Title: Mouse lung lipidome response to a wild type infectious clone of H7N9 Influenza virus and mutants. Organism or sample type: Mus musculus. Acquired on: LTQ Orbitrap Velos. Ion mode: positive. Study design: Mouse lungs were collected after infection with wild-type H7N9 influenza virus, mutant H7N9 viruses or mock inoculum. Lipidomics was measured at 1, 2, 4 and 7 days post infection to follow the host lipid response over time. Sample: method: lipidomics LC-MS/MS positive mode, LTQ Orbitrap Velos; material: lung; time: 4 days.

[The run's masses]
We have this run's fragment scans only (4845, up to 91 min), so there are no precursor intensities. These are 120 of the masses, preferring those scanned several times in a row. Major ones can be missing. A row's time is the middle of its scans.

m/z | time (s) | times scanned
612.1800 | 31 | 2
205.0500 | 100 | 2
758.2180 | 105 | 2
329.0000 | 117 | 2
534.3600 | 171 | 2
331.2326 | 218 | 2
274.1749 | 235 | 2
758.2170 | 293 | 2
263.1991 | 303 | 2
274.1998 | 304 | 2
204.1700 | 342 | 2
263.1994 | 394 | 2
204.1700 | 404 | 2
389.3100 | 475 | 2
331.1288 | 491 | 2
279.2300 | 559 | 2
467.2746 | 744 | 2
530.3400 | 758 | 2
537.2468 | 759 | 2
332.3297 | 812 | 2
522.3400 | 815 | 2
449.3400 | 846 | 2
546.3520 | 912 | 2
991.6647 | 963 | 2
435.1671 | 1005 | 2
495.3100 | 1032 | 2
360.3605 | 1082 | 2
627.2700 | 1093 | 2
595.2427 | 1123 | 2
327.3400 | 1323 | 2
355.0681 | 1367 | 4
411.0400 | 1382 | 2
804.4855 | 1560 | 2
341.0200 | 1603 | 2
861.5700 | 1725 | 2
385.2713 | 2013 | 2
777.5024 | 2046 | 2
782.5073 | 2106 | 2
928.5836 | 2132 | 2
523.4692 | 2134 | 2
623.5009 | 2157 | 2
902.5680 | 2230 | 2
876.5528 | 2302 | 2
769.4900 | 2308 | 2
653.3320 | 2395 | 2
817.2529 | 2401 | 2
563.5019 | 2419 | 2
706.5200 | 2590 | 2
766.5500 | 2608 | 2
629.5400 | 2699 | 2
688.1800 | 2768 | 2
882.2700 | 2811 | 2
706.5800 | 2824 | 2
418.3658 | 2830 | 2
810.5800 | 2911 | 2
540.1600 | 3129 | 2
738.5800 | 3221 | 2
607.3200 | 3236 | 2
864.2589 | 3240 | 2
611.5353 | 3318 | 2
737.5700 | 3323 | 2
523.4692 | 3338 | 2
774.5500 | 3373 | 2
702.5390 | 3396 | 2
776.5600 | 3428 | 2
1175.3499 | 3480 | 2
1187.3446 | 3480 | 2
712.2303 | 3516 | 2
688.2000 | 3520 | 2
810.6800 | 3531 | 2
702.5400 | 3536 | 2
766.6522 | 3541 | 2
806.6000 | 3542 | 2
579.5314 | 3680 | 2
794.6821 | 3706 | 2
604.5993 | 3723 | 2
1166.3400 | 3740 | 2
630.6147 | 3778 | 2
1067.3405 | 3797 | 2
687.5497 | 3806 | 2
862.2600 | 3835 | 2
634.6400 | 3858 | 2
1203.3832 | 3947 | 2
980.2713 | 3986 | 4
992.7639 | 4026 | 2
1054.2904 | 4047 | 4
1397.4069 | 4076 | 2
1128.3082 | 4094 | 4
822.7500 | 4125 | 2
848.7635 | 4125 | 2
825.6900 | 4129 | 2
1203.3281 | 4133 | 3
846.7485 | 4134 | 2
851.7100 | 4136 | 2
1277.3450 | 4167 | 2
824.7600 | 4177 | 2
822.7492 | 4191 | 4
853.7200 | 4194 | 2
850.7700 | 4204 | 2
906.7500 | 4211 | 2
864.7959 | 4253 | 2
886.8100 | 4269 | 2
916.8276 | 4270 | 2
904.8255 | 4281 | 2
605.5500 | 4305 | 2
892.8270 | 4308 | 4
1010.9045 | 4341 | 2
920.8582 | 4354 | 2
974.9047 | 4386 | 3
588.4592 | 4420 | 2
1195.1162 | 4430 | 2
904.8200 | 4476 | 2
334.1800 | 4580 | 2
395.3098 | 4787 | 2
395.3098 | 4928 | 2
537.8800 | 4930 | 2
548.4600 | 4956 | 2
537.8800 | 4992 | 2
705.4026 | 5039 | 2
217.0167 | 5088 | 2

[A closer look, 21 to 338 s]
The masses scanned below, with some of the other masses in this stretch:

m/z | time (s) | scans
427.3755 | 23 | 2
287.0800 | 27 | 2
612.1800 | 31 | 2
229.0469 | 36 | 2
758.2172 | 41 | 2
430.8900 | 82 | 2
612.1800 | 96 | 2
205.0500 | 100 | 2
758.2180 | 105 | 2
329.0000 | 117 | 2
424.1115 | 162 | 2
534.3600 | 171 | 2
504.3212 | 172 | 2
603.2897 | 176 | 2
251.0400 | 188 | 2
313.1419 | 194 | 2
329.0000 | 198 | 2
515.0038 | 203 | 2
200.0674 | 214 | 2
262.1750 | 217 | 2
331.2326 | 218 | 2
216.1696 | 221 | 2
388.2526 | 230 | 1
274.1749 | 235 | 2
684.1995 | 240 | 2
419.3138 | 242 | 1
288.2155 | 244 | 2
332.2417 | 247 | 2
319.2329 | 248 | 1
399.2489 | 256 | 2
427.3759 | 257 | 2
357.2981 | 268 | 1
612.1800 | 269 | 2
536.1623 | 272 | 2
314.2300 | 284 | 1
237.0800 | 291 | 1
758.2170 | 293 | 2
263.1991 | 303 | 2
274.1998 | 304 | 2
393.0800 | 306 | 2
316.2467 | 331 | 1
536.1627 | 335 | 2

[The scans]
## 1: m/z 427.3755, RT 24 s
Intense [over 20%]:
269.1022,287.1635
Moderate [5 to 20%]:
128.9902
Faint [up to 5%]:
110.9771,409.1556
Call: Ion formula C26H51O4+; adduct and structure open. This scan alone may not settle the call. Some main peaks are unassigned, so the spectrum may be mixed.

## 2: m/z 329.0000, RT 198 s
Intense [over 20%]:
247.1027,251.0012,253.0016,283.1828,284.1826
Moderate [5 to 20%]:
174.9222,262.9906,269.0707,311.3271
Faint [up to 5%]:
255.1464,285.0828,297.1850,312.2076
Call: Ion formula C10H14KN2O4S2+; adduct and structure open. This scan alone may not settle the call.

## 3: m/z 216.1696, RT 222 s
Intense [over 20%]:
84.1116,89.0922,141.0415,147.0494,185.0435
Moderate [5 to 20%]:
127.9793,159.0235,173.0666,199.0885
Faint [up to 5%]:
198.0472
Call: Ion formula C10H22N3O2+; adduct and structure open. This scan alone may not settle the call. Some main peaks are unassigned, so the spectrum may be mixed.

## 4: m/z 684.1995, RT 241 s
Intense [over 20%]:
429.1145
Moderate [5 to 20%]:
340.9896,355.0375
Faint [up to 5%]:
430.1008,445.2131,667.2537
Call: Reads as siloxane background ion. This scan alone may not settle the call. (p = 0.93)

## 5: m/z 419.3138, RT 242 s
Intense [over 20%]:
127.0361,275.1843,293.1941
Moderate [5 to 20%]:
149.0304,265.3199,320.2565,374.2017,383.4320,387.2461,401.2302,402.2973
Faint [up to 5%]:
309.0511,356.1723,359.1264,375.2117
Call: Tentative composition C26H43O4+. This scan alone may not settle the call. Some main peaks are unassigned, so the spectrum may be mixed.

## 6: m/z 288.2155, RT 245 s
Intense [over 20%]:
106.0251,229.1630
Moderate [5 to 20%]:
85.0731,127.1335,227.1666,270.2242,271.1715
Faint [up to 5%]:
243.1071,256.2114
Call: Ion formula C15H30NO4+; adduct and structure open. This scan alone may not settle the call. Some main peaks are unassigned, so the spectrum may be mixed.

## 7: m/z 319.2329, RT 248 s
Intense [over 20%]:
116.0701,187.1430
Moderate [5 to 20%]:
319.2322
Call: Fragment formulas: 187.1430 C9H19N2O2+, 116.0701 C5H10NO2+. Ion C14H31N4O4+, likely [M+H]+ of C14H30N4O4; structure open. (p = 0.86).
Chance of each structure for C14H30N4O4 [M+H]+: COC(=O)NCCCNCCCCNCCCNC(=O)OC (in silico) (0.20); something else (0.80)

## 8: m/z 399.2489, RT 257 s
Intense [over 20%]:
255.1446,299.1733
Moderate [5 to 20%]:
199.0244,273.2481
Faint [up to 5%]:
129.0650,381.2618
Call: Ion formula C18H40O7P+; adduct and structure open. This scan alone may not settle the call. Some main peaks are unassigned, so the spectrum may be mixed.

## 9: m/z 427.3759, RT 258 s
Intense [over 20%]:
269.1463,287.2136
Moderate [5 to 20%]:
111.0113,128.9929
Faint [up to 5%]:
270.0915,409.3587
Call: Ion formula C26H51O4+; adduct and structure open. This scan alone may not settle the call. Some main peaks are unassigned, so the spectrum may be mixed.

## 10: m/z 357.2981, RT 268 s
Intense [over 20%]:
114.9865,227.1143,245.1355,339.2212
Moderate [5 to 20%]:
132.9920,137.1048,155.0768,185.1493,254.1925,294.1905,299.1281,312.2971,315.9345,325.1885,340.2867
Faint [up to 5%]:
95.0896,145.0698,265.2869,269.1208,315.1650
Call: Tentative composition C21H41O4+. This scan alone may not settle the call. Some main peaks are unassigned, so the spectrum may be mixed.

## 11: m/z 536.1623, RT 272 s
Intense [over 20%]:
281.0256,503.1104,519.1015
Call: Reads as siloxane background ion. This scan alone may not settle the call. (p = 0.93)

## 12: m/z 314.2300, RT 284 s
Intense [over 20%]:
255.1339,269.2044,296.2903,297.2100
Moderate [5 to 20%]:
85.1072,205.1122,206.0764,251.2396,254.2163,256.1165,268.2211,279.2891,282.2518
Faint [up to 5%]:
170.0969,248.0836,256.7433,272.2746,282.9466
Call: Tentative composition C17H32NO4+. This scan alone may not settle the call. Some main peaks are unassigned, so the spectrum may be mixed.

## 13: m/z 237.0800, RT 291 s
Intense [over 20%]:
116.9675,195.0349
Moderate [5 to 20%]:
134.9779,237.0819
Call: Reads as inorganic or metal-containing ion. (p = 0.93)

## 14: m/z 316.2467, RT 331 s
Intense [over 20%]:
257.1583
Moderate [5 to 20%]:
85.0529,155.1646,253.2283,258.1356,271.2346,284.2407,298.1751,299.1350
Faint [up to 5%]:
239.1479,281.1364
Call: Ion formula C17H34NO4+; adduct and structure open. This scan alone may not settle the call. Some main peaks are unassigned, so the spectrum may be mixed.

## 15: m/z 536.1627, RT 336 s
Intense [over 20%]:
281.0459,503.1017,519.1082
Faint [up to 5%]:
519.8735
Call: Reads as siloxane background ion. This scan alone may not settle the call. (p = 0.93)

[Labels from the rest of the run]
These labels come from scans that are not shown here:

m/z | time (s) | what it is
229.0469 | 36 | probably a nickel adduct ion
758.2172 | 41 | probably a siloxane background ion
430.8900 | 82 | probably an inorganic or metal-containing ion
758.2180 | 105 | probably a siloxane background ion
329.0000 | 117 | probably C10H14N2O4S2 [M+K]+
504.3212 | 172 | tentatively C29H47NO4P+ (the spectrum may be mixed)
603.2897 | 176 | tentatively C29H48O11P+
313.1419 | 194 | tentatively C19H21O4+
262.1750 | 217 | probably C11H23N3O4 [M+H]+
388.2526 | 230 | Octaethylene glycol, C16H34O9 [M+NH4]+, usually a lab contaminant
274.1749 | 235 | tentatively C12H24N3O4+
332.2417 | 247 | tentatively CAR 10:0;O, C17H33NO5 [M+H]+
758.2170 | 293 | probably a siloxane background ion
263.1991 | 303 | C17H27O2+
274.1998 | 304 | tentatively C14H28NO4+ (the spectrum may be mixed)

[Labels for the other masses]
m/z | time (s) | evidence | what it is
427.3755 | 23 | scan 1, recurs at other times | probably C26H51O4+ (the spectrum may be mixed) (perhaps background, or a peak's tail)
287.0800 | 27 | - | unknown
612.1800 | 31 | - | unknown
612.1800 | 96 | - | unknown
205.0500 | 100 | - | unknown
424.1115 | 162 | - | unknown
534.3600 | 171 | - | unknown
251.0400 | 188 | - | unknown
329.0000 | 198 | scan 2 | probably C10H14KN2O4S2+
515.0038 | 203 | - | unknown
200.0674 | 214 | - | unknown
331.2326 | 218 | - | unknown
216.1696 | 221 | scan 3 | probably C10H22N3O2+ (the spectrum may be mixed)
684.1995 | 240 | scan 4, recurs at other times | probably a siloxane background ion (perhaps background, or a peak's tail)
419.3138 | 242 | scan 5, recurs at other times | tentatively C26H43O4+ (the spectrum may be mixed) (perhaps background, or a peak's tail)
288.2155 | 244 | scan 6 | probably C15H30NO4+ (the spectrum may be mixed)
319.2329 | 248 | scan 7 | probably C14H30N4O4 [M+H]+
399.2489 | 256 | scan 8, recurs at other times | probably C18H40O7P+ (the spectrum may be mixed) (perhaps background, or a peak's tail)
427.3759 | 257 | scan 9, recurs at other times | probably C26H51O4+ (the spectrum may be mixed) (perhaps background, or a peak's tail)
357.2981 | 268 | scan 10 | tentatively C21H41O4+ (the spectrum may be mixed)
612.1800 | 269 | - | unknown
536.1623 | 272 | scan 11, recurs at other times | probably a siloxane background ion (perhaps background, or a peak's tail)
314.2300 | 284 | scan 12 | tentatively C17H32NO4+ (the spectrum may be mixed)
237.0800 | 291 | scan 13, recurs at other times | probably an inorganic or metal-containing ion (perhaps background, or a peak's tail)
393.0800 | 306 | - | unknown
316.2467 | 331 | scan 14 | probably C17H34NO4+ (the spectrum may be mixed)
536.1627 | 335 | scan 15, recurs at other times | probably a siloxane background ion (perhaps background, or a peak's tail)